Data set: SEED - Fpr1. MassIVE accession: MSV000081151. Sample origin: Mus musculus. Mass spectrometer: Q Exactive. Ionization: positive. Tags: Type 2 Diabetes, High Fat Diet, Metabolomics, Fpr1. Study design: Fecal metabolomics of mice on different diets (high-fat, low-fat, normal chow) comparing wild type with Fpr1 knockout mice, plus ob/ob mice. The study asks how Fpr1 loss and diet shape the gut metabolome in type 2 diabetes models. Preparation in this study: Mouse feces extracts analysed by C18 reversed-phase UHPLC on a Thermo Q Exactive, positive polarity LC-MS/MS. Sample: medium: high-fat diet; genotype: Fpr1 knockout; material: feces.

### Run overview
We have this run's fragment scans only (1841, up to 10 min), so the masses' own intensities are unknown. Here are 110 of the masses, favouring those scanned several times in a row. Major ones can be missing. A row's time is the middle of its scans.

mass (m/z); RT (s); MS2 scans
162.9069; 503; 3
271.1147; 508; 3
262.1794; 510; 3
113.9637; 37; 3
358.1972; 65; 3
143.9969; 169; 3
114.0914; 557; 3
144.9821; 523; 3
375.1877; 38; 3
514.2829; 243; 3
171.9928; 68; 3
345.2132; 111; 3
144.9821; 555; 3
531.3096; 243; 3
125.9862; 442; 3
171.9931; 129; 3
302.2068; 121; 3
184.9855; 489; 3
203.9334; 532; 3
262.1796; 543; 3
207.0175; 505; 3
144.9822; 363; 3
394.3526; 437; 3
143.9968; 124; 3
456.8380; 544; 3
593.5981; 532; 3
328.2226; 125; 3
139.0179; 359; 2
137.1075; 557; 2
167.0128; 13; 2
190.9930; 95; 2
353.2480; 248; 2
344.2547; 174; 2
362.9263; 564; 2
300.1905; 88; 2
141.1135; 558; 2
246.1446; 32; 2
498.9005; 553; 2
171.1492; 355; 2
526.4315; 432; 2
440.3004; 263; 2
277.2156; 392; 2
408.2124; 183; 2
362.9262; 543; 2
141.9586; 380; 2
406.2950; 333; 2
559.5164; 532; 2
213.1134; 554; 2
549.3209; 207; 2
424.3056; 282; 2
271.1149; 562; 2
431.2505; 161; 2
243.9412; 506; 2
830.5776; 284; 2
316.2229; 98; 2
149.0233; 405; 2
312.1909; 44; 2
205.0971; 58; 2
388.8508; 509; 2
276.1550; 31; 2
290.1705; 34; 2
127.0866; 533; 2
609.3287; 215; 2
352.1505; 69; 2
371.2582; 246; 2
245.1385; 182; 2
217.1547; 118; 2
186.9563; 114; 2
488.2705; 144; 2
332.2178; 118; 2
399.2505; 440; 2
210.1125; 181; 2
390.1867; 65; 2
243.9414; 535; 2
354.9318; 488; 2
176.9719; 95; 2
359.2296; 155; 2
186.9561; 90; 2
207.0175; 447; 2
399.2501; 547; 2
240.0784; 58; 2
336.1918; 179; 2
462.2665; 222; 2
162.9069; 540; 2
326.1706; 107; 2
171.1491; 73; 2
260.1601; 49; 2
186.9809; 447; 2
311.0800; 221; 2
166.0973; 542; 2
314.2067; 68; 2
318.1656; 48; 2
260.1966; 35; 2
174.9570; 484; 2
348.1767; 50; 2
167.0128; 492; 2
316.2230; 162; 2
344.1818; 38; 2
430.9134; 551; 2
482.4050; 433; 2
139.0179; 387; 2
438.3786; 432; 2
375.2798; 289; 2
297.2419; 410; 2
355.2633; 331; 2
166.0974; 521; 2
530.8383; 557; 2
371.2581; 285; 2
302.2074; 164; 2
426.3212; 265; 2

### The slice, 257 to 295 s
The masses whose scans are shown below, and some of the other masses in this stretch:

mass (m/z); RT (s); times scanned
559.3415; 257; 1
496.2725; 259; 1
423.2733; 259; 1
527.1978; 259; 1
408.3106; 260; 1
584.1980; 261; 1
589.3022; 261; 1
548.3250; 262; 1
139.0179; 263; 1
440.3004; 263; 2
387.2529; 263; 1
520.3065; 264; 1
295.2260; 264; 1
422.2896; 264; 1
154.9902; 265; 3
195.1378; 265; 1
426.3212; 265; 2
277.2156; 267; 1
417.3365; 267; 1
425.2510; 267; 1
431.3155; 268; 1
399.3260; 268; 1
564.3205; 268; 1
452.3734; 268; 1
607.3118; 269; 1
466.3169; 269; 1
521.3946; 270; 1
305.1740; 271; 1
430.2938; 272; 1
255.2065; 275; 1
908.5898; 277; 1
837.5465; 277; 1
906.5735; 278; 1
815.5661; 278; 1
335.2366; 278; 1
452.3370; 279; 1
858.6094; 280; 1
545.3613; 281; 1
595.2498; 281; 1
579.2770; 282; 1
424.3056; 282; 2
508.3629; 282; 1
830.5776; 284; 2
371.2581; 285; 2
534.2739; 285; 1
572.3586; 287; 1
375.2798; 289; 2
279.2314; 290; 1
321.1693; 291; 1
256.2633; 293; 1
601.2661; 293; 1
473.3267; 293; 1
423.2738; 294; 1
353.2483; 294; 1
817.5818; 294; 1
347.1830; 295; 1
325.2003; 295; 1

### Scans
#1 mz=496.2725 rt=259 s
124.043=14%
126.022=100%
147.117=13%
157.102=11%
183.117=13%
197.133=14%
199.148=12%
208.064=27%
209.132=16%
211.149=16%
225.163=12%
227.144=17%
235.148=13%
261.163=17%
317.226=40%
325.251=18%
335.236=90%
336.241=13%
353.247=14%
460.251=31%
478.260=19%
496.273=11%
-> [M+H-H2O]+ of C26H43NO7S; probably CC(CCC(=O)NCCS(=O)(=O)O)C1CCC2C3C(O)CC4CC(=O)CCC4(C)C3CC(O)C12C or a near isomer. Estimated probability 0.83. Class: Steroids and steroid derivatives.
Possible structures (probability): 19% CC(CCC(=O)NCCS(=O)(=O)O)C1CCC2C3C(O)CC4CC(=O)CCC4(C)C3CC(O)C12C as [M+H-H2O]+ | 11% CC(CCC(=O)NCCS(=O)(=O)O)C1CCC2C3CCC4CC(=O)CCC4(C)C3=CC(O)C12C as [M+H]+ (in silico) | 70% not listed
Annotated peaks: 124.043 = C3H10NO2S+ | 126.022 = C2H8NO3S+ | 147.117 = C11H15+ | 157.102 = C12H13+ | 183.117 = C14H15+ | 197.133 = C15H17+ | 199.148 = C15H19+ | 208.064 = C7H14NO4S+ | 209.132 = C16H17+ | 211.149 = C16H19+ | 225.163 = C17H21+ | 227.144 = C16H19O+ | 235.148 = C18H19+ | 261.163 = C20H21+ | 317.226 = C24H29+ | 335.236 = C24H31O+ | 353.247 = C24H33O2+ | 460.251 = C26H38NO4S+ (loss of 2 H2O) | 496.273 = C26H42NO6S+ precursor

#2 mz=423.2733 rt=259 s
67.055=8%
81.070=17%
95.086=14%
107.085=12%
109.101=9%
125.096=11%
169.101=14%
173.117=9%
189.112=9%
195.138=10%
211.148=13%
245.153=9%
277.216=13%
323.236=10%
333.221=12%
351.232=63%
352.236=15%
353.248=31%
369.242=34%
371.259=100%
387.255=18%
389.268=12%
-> The ion is C24H39O6+. Estimated probability 1.00.
Annotated peaks: 67.055 = C5H7+ | 81.070 = C6H9+ | 95.086 = C7H11+ | 107.085 = C8H11+ | 109.101 = C8H13+ | 125.096 = C8H13O+ | 169.101 = C13H13+ | 173.117 = C9H17O3+ | 189.112 = C9H17O4+ | 195.138 = C12H19O2+ | 211.148 = C16H19+ | 245.153 = C16H21O2+ | 277.216 = C18H29O2+ | 323.236 = C23H31O+ | 333.221 = C24H29O+ | 351.232 = C24H31O2+ | 369.242 = C24H33O3+ (loss of 3 H2O)

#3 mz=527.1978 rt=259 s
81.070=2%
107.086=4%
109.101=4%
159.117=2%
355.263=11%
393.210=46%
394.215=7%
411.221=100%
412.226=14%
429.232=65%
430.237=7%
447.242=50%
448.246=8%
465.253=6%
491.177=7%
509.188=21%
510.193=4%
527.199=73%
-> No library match. Candidate ion formulas, none certain: C25H36ClN2O6S+ 0.12; C31H31N2O4S+ 0.10. Neutral losses: H2O to 509.188, SO3 to 447.242.

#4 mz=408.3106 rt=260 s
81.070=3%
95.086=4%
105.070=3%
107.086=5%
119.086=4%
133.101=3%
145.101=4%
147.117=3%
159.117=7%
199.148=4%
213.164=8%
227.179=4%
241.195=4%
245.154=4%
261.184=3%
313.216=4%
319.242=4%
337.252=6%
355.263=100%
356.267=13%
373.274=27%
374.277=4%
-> [M+NH4]+ of C24H38O4; a weak lead is 7alpha-hydroxy-3-oxo-5beta-cholan-24-oate, CC(CCC(=O)O)C1CCC2C3C(O)CC4CC(=O)CCC4(C)C3CCC12C or something close to it. Estimated probability 0.69.
Annotated peaks: 107.086 = C8H11+ | 145.101 = C11H13+ | 159.117 = C12H15+ | 213.164 = C16H21+ | 313.216 = C21H29O2+ | 319.242 = C24H31+ | 337.252 = C24H33O+ | 355.263 = C24H35O2+ (loss of 2 H2O + NH3) | 373.274 = C24H37O3+ (loss of H2O + NH3)

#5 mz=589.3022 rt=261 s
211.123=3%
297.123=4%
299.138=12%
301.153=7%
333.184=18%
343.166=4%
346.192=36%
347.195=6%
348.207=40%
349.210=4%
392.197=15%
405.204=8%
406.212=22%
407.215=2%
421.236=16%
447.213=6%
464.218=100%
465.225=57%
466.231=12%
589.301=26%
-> C33H41N4O6+; most likely C33H40N4O6 as [M+H]+. No structure assigned. Estimated probability 0.84. Class: Tetrapyrroles and derivatives.
Possible structures for C33H40N4O6 [M+H]+ (probability): 10% CC=C1C(=CC2=NC(=Cc3[nH]c(CC4NC(=O)C(CC)=C4C)c(C)c3CCC(=O)O)C(CCC(=O)O)=C2C)NC(=O)C1C (in silico) | 90% not listed
Annotated peaks: 297.123 = C17H17N2O3+ | 299.138 = C17H19N2O3+ | 333.184 = C21H23N3O+• | 346.192 = C22H24N3O+ | 348.207 = C22H26N3O+ | 392.197 = C23H26N3O3+ | 406.212 = C24H28N3O3+ | 464.218 = C26H30N3O5+ | 465.225 = C26H31N3O5+• | 589.301 = C33H41N4O6+ precursor

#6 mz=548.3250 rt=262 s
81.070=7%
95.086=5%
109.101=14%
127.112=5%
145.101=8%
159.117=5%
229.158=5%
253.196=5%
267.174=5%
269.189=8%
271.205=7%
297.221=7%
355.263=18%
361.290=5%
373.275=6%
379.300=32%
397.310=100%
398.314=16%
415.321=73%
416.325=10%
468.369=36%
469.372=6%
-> Tentative composition C27H50NO8S+.

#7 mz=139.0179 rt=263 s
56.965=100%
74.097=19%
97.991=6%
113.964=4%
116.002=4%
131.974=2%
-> Likely inorganic or metal-containing ion. Estimated probability 0.80.

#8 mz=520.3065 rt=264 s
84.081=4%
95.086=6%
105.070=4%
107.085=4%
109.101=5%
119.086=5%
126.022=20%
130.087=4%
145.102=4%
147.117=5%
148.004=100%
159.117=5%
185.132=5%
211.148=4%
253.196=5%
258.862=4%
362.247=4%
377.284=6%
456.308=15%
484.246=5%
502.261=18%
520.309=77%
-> C27H47NNaO5S+; most likely C27H47NO5S as [M+Na]+. No structure assigned. Estimated probability 0.89.
Possible structures for C27H47NO5S [M+Na]+ (probability): 10% CC(CCC(=O)NCCS(=O)(=O)O)C1CCC2C1(C)CCC1C3(C)CCCCC3CC(O)C12C | 7% COC1CCC2(C)C(CCC3C2CCC2(C)C(C(C)CCC(=O)NCCS(=O)(=O)O)CCC32)C1 (in silico) | 5% CC1CCC2(C)C(C1)CC(O)C1C2CCC2(C)C(C(C)CCC(=O)NCCS(=O)(=O)O)CCC12 | 4% CC(CCCC(=O)NCCS(=O)(=O)O)C1CCC2C3CCC4CC(O)CCC4(C)C3CCC12C (in silico) | 4% CC(CCC(=O)NCCS(=O)(=O)O)C1CCC2C3CC(C)C4CC(O)CCC4(C)C3CCC12C | 70% not listed
Annotated peaks: 95.086 = C7H11+ | 109.101 = C8H13+ | 119.086 = C9H11+ | 126.022 = C2H8NO3S+ | 130.087 = C6H12NO2+ | 147.117 = C11H15+ | 148.004 = C2H7NNaO3S+ | 159.117 = C12H15+ | 185.132 = C14H17+ | 377.284 = C22H42NaOS+ | 456.308 = C26H43NNaO4+ (loss of CH4OS) | 520.309 = C27H47NNaO5S+ precursor

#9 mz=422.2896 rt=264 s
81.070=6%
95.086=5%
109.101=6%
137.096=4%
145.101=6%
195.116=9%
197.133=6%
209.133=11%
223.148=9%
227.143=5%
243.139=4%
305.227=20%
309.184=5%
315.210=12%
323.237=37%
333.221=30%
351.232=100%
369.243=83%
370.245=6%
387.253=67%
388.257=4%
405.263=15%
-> [M+NH4]+ of C24H36O5; a weak lead is 3a-7,12-diketo-cholanic-acid, CC(CCC(=O)O)C1CCC2C3C(=O)CC4CC(O)CCC4(C)C3CC(=O)C12C or something close to it. Estimated probability 0.64.
Possible structures for C24H36O5 [M+NH4]+ (probability): 30% 3a-7,12-diketo-cholanic-acid, CC(CCC(=O)O)C1CCC2C3C(=O)CC4CC(O)CCC4(C)C3CC(=O)C12C | 5% 3alpha-Hydroxy-1,7-dioxo-5beta-cholan-24-oic Acid, CC(CCC(=O)O)C1CCC2C3C(=O)CC4CC(O)CC(=O)C4(C)C3CCC12C | 3% CC(CCC(=O)O)C1CCC2C3CC(=O)C4CC(=O)CCC4(C)C3CC(O)C12C | 62% not listed
Annotated peaks: 81.070 = C6H9+ | 95.086 = C7H11+ | 109.101 = C8H13+ | 145.101 = C11H13+ | 195.116 = C15H15+ | 197.133 = C15H17+ | 209.133 = C16H17+ | 223.148 = C17H19+ | 227.143 = C16H19O+ | 305.227 = C23H29+ | 309.184 = C21H25O2+ | 323.237 = C23H31O+ | 333.221 = C24H29O+ | 351.232 = C24H31O2+ | 369.243 = C24H33O3+ (loss of 2 H2O + NH3) | 387.253 = C24H35O4+ (loss of H2O + NH3) | 405.263 = C24H37O5+ (loss of NH3)

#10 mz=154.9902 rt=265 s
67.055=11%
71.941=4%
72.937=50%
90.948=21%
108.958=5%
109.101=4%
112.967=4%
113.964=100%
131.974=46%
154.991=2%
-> Likely inorganic or metal-containing ion. Estimated probability 0.80.

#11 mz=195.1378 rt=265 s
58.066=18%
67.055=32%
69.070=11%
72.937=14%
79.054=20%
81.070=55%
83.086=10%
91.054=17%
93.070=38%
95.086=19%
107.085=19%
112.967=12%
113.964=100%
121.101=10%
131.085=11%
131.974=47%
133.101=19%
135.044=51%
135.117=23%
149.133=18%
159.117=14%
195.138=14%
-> The ion is C12H19O2+. Estimated probability 1.00.
Annotated peaks: 67.055 = C5H7+ | 69.070 = C5H9+ | 79.054 = C6H7+ | 81.070 = C6H9+ | 83.086 = C6H11+ | 91.054 = C7H7+ | 93.070 = C7H9+ | 95.086 = C7H11+ | 107.085 = C8H11+ (loss of C4H8O2) | 121.101 = C9H13+ (loss of C3H6O2) | 131.085 = C10H11+ | 133.101 = C10H13+ (loss of C2H6O2) | 135.117 = C10H15+ (loss of C2H4O2) | 149.133 = C11H17+ (loss of CH2O2) | 159.117 = C12H15+ (loss of 2 H2O) | 195.138 = C12H19O2+ precursor

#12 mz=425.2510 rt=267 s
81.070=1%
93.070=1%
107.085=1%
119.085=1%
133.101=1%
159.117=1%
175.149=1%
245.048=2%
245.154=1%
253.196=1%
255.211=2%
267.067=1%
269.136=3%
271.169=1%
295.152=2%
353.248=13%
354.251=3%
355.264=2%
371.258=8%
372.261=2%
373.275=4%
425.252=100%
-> Tentative composition C21H38NaO7+. Another ion of the same compound would help confirm this.

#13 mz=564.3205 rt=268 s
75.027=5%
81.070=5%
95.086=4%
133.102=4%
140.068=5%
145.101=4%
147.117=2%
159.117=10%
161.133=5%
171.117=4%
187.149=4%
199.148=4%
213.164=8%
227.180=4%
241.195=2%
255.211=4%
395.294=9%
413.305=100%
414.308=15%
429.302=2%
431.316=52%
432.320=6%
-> C27H50NO9S+; most likely C27H46O9S as [M+NH4]+. No structure assigned.

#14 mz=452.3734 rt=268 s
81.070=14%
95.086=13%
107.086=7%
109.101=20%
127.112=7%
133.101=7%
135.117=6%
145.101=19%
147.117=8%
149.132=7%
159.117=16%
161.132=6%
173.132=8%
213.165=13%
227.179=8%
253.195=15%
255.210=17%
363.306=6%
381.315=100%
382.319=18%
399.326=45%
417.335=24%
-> C27H50NO4+; most likely C27H46O4 as [M+NH4]+. No structure assigned. Estimated probability 0.97.
Possible structures for C27H46O4 [M+NH4]+ (probability): 12% 3alpha,7alpha,12alpha-trihydroxy-5beta-cholestan-26-al, CC(C=O)CCCC(C)C1CCC2C3C(O)CC4CC(O)CCC4(C)C3CC(O)C12C | 4% 5-Cholestene-3beta,7alpha,12alpha,25-tetrol, CC(CCCC(C)(C)O)C1CCC2C3C(O)C=C4CC(O)CCC4(C)C3CC(O)C12C | 3% CC(CCC(O)C(C)(C)O)C1CCC2C3C(O)CC4CC(=O)CCC4(C)C3CCC12C | 81% not listed
Annotated peaks: 81.070 = C6H9+ | 95.086 = C7H11+ | 107.086 = C8H11+ | 109.101 = C8H13+ | 127.112 = C8H15O+ | 133.101 = C10H13+ | 135.117 = C10H15+ | 145.101 = C11H13+ | 147.117 = C11H15+ | 149.132 = C11H17+ | 159.117 = C12H15+ | 161.132 = C12H17+ | 173.132 = C13H17+ | 213.165 = C16H21+ | 227.179 = C17H23+ | 363.306 = C27H39+ | 381.315 = C27H41O+ | 399.326 = C27H43O2+ (loss of 2 H2O + NH3)

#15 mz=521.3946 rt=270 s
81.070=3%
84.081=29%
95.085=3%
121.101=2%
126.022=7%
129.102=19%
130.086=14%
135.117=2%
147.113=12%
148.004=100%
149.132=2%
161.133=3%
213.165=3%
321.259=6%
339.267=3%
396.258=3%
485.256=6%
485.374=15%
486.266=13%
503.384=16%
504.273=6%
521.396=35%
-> Tentative composition C30H53N2O5+.

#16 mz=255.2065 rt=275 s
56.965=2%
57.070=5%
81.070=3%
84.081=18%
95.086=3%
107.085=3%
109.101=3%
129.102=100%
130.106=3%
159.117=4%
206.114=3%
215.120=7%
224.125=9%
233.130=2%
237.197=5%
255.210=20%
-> The ion is C14H27N2O2+. A better scan would help confirm this. Estimated probability 0.94.
Annotated peaks: 57.070 = C4H9+ | 84.081 = C5H10N+ | 129.102 = C6H13N2O+ | 159.117 = C12H15+ | 237.197 = C14H25N2O+ (loss of H2O)

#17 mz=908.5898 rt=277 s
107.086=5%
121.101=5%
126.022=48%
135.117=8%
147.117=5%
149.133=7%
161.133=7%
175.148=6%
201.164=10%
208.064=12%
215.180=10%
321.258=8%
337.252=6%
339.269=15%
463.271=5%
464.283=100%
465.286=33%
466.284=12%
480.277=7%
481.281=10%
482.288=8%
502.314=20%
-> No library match. No formula scored well. Fragments with one fitting formula: 161.133 C12H17+, 149.133 C11H17+, 147.117 C11H15+, 135.117 C10H15+.

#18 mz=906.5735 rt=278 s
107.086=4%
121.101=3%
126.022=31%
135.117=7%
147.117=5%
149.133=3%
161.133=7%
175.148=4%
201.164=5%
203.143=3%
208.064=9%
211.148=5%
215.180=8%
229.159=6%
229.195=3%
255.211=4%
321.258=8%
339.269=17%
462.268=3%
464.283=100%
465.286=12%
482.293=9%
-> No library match. No formula scored well. Fragments with one fitting formula: 161.133 C12H17+, 135.117 C10H15+.

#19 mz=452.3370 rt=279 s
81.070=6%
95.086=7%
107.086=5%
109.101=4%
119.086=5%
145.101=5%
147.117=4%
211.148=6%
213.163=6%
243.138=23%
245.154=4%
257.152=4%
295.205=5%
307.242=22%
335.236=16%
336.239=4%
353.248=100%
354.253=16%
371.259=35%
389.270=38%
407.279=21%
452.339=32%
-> C26H46NO5+; most likely C26H42O5 as [M+NH4]+. No structure assigned. Estimated probability 0.84. Class: Steroids and steroid derivatives.
Possible structures for C26H42O5 [M+NH4]+ (probability): 19% CCOC(=O)CCC(C)C1CCC2C3C(O)CC4CC(O)CCC4(C)C3CC(=O)C12C (in silico) | 3% COC(=O)CCC(C)C1CCC2C3C(OC)CC4CC(O)CCC4(C)C3CC(=O)C12C | 78% not listed
Annotated peaks: 81.070 = C6H9+ | 95.086 = C7H11+ | 107.086 = C8H11+ | 109.101 = C8H13+ | 119.086 = C9H11+ | 145.101 = C11H13+ | 147.117 = C11H15+ | 211.148 = C16H19+ | 213.163 = C16H21+ | 243.138 = C16H19O2+ | 245.154 = C16H21O2+ | 307.242 = C23H31+ | 335.236 = C24H31O+ | 353.248 = C24H33O2+ | 371.259 = C24H35O3+ | 389.270 = C24H37O4+ | 407.279 = C24H39O5+ (loss of C2H7N) | 452.339 = C26H46NO5+ precursor

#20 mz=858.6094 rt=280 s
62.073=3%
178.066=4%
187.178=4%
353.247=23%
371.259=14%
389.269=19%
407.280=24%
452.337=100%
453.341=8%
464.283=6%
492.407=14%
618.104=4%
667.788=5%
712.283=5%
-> Tentative composition C50H84NO10+. Another ion of the same compound would help confirm this. Estimated probability 0.57.
Annotated peaks: 353.247 = C24H33O2+ | 371.259 = C24H35O3+ | 389.269 = C24H37O4+ | 407.280 = C24H39O5+ | 452.337 = C26H46NO5+

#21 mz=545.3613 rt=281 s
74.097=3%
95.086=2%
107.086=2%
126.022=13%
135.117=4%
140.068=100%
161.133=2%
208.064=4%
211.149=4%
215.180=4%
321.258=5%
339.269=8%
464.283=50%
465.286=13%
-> Tentative composition C28H53N2O6S+. Much of the strong signal is not assigned to this ion.

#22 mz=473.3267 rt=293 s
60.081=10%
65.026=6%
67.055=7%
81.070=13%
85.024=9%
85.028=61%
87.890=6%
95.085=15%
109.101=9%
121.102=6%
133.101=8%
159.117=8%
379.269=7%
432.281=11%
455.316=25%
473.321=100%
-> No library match. No formula scored well. Neutral losses: H2O to 455.316. Fragments with one fitting formula: 159.117 C12H15+, 133.101 C10H13+, 109.101 C8H13+, 95.085 C7H11+, 85.028 C4H5O2+, 81.070 C6H9+, 67.055 C5H7+, 60.081 C3H10N+.

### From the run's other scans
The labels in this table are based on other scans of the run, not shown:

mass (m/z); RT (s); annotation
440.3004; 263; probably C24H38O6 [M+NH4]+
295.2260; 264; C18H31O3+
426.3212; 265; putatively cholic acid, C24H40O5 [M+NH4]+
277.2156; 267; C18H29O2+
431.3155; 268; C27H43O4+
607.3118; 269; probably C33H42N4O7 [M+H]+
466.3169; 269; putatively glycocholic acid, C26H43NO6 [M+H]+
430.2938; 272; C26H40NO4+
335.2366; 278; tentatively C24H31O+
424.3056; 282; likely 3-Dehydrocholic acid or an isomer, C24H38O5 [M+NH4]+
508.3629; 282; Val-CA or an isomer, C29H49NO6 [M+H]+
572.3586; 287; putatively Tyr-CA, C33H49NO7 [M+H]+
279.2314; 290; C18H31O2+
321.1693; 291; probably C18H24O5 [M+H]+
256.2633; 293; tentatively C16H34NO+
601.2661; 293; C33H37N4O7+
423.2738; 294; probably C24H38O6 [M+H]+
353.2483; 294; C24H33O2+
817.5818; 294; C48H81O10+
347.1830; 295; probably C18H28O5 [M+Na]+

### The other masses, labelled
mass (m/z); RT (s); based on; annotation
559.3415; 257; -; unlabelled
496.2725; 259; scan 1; likely CC(CCC(=O)NCCS(=O)(=O)O)C1CCC2C3C(O)CC4CC(=O)CCC4(C)C3CC(O)C12C or an isomer, C26H43NO7S [M+H-H2O]+
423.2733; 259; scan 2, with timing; probably [M+H]+ of the molecule that gives 440.3004 (C24H38O6)
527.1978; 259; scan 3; unlabelled
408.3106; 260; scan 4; tentatively 7alpha-hydroxy-3-oxo-5beta-cholan-24-oate or an isomer, C24H38O4 [M+NH4]+
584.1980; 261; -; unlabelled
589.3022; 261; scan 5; probably C33H40N4O6 [M+H]+
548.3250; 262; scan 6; tentatively C27H50NO8S+
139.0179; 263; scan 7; probably an inorganic or metal-containing ion
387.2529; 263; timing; probably [M+H-H2O]+ of the molecule that gives 422.2896 (tentatively 3a-7,12-diketo-cholanic-acid or an isomer)
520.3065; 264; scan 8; probably C27H47NO5S [M+Na]+
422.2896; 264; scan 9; tentatively 3a-7,12-diketo-cholanic-acid or an isomer, C24H36O5 [M+NH4]+
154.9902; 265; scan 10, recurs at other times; probably an inorganic or metal-containing ion (perhaps background, or a peak's tail)
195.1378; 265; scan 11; C12H19O2+
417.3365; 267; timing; probably [M+H-H2O]+ of the molecule that gives 452.3734 (C27H46O4)
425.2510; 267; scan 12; tentatively C21H38NaO7+
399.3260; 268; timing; probably [M+H-2H2O]+ of the molecule that gives 452.3734 (C27H46O4)
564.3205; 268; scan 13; probably C27H46O9S [M+NH4]+
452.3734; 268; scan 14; probably C27H46O4 [M+NH4]+
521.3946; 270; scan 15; tentatively C30H53N2O5+
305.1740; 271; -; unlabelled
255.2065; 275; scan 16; probably C14H27N2O2+
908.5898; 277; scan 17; unlabelled
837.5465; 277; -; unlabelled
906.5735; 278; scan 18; unlabelled
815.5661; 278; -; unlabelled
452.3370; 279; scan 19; probably C26H42O5 [M+NH4]+
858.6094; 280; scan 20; tentatively C50H84NO10+
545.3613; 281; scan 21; tentatively C28H53N2O6S+ (the spectrum may be mixed)
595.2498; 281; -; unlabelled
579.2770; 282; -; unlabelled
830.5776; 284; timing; probably [2M+NH4]+ of the molecule that gives 424.3056 (likely 3-Dehydrocholic acid or an isomer)
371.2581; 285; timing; probably [M+H-2H2O]+ of the molecule that gives 424.3056 (likely 3-Dehydrocholic acid or an isomer)
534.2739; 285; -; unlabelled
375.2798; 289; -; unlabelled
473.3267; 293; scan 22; unlabelled
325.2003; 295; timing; probably [M+H]+ of the molecule that gives 347.1830 (C18H28O5)

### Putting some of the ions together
- At 263 s, 2 masses probably come from one molecule, C24H38O6: 440.3004 [M+NH4]+ and 423.2733 [M+H]+.
- At 264 s, 2 masses probably come from one molecule, tentatively 3a-7,12-diketo-cholanic-acid or an isomer (C24H36O5): 422.2896 [M+NH4]+ and 387.2529 [M+H-H2O]+.
- At 268 s, 3 masses probably come from one molecule, C27H46O4: 452.3734 [M+NH4]+, 417.3365 [M+H-H2O]+ and 399.3260 [M+H-2H2O]+.
- At 282 s, 3 masses probably come from one molecule, likely 3-Dehydrocholic acid or an isomer (C24H38O5): 424.3056 [M+NH4]+, 371.2581 [M+H-2H2O]+ and 830.5776 [2M+NH4]+.
- At 295 s, 2 masses probably come from one molecule, C18H28O5: 347.1830 [M+Na]+ and 325.2003 [M+H]+.